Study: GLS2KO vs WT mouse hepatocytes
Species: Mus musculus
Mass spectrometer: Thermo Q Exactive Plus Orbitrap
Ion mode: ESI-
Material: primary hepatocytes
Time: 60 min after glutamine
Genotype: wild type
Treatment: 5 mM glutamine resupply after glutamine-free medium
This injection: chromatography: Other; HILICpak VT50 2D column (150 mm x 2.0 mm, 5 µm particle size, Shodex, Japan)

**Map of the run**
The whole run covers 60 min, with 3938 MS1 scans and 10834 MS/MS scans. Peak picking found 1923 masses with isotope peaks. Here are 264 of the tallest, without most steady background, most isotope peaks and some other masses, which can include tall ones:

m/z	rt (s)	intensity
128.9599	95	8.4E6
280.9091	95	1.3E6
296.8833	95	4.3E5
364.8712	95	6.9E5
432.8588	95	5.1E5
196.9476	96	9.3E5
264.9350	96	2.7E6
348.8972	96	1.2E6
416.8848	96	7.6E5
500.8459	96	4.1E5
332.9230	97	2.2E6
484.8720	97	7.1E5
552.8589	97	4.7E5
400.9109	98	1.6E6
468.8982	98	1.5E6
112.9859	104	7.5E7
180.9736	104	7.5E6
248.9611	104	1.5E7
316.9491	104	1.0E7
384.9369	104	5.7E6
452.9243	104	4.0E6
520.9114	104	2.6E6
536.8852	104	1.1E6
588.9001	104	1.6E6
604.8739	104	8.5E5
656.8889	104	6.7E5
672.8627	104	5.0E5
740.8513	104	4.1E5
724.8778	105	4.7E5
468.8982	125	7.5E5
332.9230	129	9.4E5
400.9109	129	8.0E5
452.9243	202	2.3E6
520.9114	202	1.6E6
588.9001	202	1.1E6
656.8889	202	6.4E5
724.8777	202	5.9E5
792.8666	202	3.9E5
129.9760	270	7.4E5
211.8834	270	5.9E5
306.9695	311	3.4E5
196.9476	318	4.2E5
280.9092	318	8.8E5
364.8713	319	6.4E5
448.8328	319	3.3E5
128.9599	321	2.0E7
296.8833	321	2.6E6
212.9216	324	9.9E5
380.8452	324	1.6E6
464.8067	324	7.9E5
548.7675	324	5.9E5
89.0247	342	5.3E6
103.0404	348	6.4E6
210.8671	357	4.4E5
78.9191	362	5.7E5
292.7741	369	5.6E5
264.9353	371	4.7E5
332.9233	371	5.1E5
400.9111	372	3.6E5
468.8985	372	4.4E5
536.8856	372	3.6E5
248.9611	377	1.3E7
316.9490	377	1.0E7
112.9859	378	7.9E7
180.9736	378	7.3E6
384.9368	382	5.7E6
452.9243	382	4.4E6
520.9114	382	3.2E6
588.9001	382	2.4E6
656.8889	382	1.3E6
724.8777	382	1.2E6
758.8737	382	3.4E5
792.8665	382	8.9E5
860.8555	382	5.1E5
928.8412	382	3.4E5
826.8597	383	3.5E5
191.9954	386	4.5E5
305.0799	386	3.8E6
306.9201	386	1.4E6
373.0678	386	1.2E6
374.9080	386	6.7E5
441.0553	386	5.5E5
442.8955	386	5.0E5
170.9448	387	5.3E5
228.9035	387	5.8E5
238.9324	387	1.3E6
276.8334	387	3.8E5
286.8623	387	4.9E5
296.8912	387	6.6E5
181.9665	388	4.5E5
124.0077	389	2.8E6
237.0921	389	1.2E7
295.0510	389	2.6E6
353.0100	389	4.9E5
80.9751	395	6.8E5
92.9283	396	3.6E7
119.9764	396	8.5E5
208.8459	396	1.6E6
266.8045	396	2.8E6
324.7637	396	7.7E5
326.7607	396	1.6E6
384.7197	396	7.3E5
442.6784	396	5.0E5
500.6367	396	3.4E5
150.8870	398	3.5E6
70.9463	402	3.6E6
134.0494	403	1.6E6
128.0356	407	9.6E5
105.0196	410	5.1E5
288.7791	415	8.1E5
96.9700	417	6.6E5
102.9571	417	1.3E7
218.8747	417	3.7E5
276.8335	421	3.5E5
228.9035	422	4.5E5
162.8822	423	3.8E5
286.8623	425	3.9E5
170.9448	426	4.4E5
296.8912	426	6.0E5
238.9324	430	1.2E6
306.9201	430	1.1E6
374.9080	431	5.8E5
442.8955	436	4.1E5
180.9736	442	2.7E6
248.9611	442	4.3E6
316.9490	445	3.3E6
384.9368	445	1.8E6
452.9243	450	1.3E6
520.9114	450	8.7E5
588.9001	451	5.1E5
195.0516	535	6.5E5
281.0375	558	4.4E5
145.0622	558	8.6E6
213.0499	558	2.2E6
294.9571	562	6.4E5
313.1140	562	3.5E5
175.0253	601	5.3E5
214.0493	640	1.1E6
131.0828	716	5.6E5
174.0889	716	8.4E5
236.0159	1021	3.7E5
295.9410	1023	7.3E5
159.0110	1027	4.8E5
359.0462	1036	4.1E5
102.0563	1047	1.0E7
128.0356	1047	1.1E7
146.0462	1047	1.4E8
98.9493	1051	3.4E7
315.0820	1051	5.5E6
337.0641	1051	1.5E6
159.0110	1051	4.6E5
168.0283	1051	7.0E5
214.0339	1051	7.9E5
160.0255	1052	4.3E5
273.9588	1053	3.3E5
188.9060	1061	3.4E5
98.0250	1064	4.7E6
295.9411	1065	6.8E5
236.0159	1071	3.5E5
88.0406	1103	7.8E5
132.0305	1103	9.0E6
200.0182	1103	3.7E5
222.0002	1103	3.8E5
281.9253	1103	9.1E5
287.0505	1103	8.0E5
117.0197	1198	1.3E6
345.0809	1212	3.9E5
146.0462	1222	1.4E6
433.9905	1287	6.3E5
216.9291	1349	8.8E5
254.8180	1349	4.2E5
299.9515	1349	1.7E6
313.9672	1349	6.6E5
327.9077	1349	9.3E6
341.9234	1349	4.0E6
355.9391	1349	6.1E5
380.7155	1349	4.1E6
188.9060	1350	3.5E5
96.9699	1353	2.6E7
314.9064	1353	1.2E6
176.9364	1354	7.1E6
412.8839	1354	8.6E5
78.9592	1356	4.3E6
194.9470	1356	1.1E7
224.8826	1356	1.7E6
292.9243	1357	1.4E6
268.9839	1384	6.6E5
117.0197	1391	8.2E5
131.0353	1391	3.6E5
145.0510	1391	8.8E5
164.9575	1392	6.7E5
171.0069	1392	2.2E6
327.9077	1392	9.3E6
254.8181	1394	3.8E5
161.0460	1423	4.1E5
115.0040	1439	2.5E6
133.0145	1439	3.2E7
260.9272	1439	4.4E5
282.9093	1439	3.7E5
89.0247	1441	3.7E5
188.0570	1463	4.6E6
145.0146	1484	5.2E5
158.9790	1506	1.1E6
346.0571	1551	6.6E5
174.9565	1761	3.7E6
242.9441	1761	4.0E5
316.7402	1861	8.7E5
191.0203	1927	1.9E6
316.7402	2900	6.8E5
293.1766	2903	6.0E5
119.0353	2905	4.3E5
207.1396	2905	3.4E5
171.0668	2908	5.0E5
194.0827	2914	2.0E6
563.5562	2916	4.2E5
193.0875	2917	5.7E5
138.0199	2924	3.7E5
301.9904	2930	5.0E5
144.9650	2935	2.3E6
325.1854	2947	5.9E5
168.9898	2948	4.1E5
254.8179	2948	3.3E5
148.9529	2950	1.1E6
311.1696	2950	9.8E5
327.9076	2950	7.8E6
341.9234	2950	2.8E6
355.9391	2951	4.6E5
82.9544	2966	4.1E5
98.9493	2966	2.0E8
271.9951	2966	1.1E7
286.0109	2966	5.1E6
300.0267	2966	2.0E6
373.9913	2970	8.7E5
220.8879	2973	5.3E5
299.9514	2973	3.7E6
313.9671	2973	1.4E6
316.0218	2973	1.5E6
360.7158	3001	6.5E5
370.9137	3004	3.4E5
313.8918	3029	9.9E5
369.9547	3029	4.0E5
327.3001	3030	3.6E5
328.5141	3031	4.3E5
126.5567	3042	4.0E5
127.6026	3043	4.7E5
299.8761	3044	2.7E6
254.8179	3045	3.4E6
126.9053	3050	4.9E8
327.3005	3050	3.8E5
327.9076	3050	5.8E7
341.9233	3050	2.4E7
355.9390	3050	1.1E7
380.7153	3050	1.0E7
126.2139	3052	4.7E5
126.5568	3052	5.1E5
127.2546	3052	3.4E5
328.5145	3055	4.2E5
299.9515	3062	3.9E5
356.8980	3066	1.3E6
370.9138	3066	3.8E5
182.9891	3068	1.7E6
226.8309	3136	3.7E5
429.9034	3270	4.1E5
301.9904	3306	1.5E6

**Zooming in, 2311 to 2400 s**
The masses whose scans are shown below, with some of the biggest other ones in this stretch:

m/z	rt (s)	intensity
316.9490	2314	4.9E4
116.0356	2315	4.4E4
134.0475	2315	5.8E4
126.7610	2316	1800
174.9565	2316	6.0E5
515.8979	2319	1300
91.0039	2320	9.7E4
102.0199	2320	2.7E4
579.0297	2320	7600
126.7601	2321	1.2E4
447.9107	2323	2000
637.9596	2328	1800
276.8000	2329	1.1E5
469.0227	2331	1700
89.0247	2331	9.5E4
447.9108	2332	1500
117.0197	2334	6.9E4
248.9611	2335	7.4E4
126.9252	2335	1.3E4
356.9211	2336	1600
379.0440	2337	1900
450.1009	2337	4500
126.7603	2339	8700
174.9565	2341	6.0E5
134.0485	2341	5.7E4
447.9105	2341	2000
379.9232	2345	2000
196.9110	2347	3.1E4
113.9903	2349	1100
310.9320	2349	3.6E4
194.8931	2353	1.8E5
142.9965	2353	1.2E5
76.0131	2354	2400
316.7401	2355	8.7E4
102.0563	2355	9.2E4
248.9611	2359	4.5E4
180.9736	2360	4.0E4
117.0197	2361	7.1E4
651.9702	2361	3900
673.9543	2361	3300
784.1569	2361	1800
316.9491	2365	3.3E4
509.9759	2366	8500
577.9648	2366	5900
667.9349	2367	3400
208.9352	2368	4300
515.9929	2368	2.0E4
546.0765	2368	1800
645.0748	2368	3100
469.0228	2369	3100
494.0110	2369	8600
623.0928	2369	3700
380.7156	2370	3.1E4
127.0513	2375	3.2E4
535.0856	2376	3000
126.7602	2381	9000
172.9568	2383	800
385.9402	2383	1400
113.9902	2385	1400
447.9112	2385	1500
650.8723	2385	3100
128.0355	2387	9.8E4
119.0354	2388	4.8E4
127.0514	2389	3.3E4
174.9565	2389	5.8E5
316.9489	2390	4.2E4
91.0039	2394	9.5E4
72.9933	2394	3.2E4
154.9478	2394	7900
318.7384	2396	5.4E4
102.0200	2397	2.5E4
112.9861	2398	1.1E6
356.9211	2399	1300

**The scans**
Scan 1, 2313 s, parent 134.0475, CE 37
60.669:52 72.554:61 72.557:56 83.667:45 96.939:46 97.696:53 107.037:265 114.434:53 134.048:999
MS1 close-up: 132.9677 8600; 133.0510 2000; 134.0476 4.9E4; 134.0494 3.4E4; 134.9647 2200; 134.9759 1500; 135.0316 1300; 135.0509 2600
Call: Mass differences fit HCN to 107.037. Ion formula C5H4N5-; adduct and structure open. A better scan would help confirm this.

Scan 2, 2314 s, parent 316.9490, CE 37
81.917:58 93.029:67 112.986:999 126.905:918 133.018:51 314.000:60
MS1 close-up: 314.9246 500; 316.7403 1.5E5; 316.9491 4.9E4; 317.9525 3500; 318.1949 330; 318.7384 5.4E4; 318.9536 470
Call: Likely inorganic or metal-containing ion. The spectrum may be mixed.

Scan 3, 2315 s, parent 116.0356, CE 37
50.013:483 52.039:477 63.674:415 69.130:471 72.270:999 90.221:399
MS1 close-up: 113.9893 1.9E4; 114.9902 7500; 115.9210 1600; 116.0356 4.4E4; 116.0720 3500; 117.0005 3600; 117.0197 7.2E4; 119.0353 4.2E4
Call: Ion formula C4H6NO3-; adduct and structure open. A better scan would help confirm this. Some main peaks are unassigned, so the spectrum may be mixed.

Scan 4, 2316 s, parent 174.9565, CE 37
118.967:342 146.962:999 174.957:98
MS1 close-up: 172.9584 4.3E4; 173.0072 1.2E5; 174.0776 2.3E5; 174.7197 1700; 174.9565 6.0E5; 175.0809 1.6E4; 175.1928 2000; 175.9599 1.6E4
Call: Likely inorganic or metal-containing ion.

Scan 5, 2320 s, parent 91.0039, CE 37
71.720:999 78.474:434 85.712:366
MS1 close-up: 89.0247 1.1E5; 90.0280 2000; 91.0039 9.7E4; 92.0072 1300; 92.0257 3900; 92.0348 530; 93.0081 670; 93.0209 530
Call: Ion formula probably C2H3O4-. Another ion of the same compound would help confirm this. Some main peaks are unassigned, so the spectrum may be mixed.

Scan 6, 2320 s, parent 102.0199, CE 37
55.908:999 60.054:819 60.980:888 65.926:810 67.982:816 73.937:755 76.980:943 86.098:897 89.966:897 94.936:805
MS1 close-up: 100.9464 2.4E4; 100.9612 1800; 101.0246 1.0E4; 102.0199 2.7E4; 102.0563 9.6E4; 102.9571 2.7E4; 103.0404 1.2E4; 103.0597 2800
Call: Ion formula probably C3H4NO3-. Some main peaks are unassigned, so the spectrum may be mixed. The spectrum may be mixed.

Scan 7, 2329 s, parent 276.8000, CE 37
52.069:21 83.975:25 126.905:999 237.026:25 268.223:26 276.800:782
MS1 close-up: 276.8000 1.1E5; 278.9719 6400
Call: Likely inorganic or metal-containing ion.

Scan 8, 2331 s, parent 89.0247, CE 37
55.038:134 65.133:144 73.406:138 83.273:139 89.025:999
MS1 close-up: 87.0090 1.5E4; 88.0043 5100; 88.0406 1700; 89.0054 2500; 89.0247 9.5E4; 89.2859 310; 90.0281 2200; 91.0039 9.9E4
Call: Ion formula C3H5O3-; adduct and structure open. A better scan would help confirm this.

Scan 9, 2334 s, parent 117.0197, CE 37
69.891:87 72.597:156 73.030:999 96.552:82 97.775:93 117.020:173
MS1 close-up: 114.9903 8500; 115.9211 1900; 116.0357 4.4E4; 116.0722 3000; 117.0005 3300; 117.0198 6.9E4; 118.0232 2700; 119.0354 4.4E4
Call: Mass differences fit CO2 to 73.030. Ion formula C4H5O4-; adduct and structure open. A better scan would help confirm this.

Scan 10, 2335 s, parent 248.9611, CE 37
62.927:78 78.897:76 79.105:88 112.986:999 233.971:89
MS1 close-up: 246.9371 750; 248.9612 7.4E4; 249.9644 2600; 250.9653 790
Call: Likely inorganic or metal-containing ion.

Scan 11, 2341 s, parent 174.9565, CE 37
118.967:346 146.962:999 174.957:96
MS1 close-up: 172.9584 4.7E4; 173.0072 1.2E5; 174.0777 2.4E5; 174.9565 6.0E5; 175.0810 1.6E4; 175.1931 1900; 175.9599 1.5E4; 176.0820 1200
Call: Likely inorganic or metal-containing ion. A better scan would help confirm this.

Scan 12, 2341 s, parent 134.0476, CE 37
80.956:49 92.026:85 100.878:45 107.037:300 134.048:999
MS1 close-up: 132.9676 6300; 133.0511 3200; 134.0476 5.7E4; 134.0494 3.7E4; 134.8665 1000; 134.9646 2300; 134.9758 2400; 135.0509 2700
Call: Mass differences fit HCN to 107.037. Likely Adenine, Nc1nc[nH]c2ncnc1-2 (C5H5N5, [M-H]-).
Ranked candidates for C5H5N5 [M-H]-: Adenine, Nc1nc[nH]c2ncnc1-2: 0.71 | 1H-Pyrazolo[3,4-d]pyrimidin-4-amine, Nc1ncnc2[nH]ncc12: 0.05 | 1,6-dihydroimidazo[4,5-e][1,2,4]triazepine, C1=NNC=Nc2nc[nH]c21: 0.03 | none of these: 0.21

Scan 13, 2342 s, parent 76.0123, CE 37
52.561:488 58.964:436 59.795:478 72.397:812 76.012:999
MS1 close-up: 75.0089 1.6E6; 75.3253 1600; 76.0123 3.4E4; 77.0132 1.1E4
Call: Ion formula C2H3O3-; adduct and structure open. The selected precursor is its M+1 isotope peak.

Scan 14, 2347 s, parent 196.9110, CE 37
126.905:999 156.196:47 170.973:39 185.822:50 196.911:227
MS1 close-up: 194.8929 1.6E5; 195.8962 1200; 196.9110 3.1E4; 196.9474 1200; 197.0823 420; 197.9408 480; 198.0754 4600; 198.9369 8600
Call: Likely inorganic or metal-containing ion.

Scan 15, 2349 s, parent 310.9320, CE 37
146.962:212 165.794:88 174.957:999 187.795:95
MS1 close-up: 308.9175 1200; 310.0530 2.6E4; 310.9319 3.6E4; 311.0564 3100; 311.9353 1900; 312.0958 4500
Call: Likely inorganic or metal-containing ion.

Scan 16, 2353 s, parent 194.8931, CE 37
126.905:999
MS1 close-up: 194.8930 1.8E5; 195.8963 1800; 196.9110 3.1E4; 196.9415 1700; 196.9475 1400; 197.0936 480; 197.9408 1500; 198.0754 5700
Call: Likely inorganic or metal-containing ion.

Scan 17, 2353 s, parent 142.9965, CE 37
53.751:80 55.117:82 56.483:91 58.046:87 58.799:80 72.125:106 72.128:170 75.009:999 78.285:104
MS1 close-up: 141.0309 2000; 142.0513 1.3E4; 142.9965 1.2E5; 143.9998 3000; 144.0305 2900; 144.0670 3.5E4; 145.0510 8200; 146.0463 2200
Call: Ion formula probably C3H4NaO5-. Another ion of the same compound would help confirm this.

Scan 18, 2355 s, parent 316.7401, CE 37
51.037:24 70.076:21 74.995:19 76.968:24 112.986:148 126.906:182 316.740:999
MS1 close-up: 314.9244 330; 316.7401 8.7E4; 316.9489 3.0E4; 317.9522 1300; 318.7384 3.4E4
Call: Likely inorganic or metal-containing ion.

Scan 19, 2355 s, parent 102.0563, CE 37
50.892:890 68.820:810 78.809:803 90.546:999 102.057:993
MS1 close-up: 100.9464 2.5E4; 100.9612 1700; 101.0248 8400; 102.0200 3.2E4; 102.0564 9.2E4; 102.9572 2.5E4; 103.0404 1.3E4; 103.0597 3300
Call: Ion formula probably C4H8NO2-. May be an in-source fragment. Some main peaks are unassigned, so the spectrum may be mixed.

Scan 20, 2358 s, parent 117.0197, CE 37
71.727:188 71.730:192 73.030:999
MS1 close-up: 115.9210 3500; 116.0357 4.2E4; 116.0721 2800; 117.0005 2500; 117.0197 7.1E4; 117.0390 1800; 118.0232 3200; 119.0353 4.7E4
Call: Mass differences fit CO2 to 73.030. Ion formula C4H5O4-; adduct and structure open. A better scan would help confirm this.

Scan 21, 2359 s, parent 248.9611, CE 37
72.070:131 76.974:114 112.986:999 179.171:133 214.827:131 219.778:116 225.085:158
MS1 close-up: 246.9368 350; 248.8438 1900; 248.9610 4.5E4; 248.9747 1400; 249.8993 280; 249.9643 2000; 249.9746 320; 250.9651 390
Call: Likely inorganic or metal-containing ion.

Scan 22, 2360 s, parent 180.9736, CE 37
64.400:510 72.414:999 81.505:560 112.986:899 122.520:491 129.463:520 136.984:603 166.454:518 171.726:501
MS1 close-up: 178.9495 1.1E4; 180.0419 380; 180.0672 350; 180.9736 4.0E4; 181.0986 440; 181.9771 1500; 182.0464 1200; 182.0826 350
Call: Mass differences fit CO2 to 136.984. Ion formula C3HF3NaO4-; adduct and structure open. Another ion of the same compound would help confirm this. Some main peaks are unassigned, so the spectrum may be mixed.

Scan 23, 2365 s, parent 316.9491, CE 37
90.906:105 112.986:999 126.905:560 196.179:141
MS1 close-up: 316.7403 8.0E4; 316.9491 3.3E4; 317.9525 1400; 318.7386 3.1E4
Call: Likely inorganic or metal-containing ion. The spectrum may be mixed.

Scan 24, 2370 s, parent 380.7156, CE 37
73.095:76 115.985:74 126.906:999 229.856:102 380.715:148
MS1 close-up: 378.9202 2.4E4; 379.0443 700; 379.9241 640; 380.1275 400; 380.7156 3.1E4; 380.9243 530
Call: Likely inorganic or metal-containing ion.

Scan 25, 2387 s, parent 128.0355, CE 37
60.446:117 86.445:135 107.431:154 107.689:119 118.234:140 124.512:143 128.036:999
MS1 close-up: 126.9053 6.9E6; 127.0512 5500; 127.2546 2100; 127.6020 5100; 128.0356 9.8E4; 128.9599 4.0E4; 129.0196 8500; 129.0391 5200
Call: Ion formula probably C5H6NO3-. A better scan would help confirm this.

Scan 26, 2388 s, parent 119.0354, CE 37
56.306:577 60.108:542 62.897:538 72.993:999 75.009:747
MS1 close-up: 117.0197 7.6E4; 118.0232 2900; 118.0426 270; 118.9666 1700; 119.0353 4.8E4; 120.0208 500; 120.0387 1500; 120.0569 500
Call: Mass differences fit C2H6O to 72.993. Ion formula C4H7O4-; adduct and structure open.

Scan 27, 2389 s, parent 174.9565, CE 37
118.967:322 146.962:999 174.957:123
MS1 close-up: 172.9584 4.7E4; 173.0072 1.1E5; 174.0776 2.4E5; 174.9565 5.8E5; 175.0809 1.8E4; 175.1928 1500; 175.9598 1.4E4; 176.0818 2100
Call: Likely inorganic or metal-containing ion.

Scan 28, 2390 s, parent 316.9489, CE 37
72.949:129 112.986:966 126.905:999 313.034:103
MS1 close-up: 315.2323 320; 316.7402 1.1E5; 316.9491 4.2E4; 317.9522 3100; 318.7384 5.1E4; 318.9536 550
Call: Likely inorganic or metal-containing ion. The spectrum may be mixed.

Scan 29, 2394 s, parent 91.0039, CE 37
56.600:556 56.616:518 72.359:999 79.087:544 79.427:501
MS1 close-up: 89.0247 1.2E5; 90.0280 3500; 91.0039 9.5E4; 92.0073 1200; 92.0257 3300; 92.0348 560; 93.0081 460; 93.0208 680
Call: Ion formula probably C2H3O4-. Another ion of the same compound would help confirm this. Some main peaks are unassigned, so the spectrum may be mixed.

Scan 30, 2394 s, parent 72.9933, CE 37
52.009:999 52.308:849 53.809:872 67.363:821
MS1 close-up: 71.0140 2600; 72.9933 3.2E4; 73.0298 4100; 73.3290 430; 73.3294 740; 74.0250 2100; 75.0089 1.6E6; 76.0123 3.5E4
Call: Ion formula probably C2HO3-. A better scan would help confirm this. Some main peaks are unassigned, so the spectrum may be mixed.

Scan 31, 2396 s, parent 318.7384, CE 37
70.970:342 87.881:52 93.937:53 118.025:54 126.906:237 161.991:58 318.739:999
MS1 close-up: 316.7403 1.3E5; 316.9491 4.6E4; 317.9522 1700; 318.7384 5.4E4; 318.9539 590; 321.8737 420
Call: Likely inorganic or metal-containing ion.

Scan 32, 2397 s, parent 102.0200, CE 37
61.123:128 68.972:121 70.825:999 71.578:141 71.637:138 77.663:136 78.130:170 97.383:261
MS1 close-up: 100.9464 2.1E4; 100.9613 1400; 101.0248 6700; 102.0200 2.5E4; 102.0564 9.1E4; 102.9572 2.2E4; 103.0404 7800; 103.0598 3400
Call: Ion formula probably C3H4NO3-. A better scan would help confirm this. Some main peaks are unassigned, so the spectrum may be mixed. The spectrum may be mixed.

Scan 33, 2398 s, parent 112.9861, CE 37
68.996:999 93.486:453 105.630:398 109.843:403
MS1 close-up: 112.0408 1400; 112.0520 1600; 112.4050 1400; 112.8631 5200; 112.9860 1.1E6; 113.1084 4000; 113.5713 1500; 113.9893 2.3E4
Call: Mass differences fit CO2 to 68.996. Ion formula C2F3O2-; adduct and structure open. A better scan would help confirm this. Some main peaks are unassigned, so the spectrum may be mixed.

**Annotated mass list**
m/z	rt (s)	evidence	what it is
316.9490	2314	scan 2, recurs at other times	probably an inorganic or metal-containing ion (perhaps background, or a peak's tail)
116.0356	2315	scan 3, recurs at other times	probably C4H6NO3- (the spectrum may be mixed) (perhaps background, or a peak's tail)
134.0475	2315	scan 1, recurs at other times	probably C5H4N5- (perhaps background, or a peak's tail)
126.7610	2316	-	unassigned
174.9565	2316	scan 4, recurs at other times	probably an inorganic or metal-containing ion (perhaps background, or a peak's tail)
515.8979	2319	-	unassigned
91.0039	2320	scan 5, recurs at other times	tentatively C2H3O4- (the spectrum may be mixed) (perhaps background, or a peak's tail)
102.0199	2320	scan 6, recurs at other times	tentatively C3H4NO3- (the spectrum may be mixed) (perhaps background, or a peak's tail)
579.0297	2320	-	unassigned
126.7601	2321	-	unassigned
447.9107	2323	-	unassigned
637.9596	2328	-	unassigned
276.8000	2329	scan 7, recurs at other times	probably an inorganic or metal-containing ion (perhaps background, or a peak's tail)
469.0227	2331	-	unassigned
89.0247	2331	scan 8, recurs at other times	probably C3H5O3- (perhaps background, or a peak's tail)
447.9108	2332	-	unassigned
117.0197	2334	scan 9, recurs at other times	probably C4H5O4- (perhaps background, or a peak's tail)
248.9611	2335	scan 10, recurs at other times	probably an inorganic or metal-containing ion (perhaps background, or a peak's tail)
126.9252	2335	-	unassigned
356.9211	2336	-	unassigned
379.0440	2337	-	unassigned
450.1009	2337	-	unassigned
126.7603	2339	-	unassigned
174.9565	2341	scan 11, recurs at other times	probably an inorganic or metal-containing ion (perhaps background, or a peak's tail)
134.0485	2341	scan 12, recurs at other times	likely Adenine, C5H5N5 [M-H]- (perhaps background, or a peak's tail)
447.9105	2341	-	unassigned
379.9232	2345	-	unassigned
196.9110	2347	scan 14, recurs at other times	probably an inorganic or metal-containing ion (perhaps background, or a peak's tail)
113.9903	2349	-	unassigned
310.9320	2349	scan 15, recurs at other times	probably an inorganic or metal-containing ion (perhaps background, or a peak's tail)
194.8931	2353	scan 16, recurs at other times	probably an inorganic or metal-containing ion (perhaps background, or a peak's tail)
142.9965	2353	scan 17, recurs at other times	tentatively C3H4NaO5- (perhaps background, or a peak's tail)
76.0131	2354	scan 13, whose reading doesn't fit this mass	unassigned
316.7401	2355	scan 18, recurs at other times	probably an inorganic or metal-containing ion (perhaps background, or a peak's tail)
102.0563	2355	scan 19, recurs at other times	tentatively C4H8NO2- (the spectrum may be mixed) (perhaps background, or a peak's tail)
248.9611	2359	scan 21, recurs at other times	probably an inorganic or metal-containing ion (perhaps background, or a peak's tail)
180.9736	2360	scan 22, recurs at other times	probably C3HF3NaO4- (the spectrum may be mixed) (perhaps background, or a peak's tail)
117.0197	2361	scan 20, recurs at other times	probably C4H5O4- (perhaps background, or a peak's tail)
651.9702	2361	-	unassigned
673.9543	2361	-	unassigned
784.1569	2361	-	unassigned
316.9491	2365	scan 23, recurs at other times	probably an inorganic or metal-containing ion (perhaps background, or a peak's tail)
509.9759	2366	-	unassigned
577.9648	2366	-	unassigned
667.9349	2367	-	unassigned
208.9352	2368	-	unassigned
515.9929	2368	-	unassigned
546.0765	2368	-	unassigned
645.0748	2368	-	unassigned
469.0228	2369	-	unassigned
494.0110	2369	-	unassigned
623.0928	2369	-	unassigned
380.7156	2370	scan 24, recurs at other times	probably an inorganic or metal-containing ion (perhaps background, or a peak's tail)
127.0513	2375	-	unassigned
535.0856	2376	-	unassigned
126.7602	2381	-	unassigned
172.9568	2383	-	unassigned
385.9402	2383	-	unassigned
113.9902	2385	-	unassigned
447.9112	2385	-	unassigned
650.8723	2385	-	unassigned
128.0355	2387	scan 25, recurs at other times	tentatively C5H6NO3- (perhaps background, or a peak's tail)
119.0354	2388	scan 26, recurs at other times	C4H7O4- (perhaps background, or a peak's tail)
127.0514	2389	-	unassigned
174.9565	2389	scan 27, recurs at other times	probably an inorganic or metal-containing ion (perhaps background, or a peak's tail)
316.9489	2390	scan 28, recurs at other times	probably an inorganic or metal-containing ion (perhaps background, or a peak's tail)
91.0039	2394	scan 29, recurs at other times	tentatively C2H3O4- (the spectrum may be mixed) (perhaps background, or a peak's tail)
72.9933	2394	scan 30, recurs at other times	tentatively C2HO3- (the spectrum may be mixed) (perhaps background, or a peak's tail)
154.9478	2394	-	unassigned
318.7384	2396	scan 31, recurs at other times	probably an inorganic or metal-containing ion (perhaps background, or a peak's tail)
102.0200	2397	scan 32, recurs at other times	tentatively C3H4NO3- (the spectrum may be mixed) (perhaps background, or a peak's tail)
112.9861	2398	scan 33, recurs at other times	probably C2F3O2- (the spectrum may be mixed) (perhaps background, or a peak's tail)
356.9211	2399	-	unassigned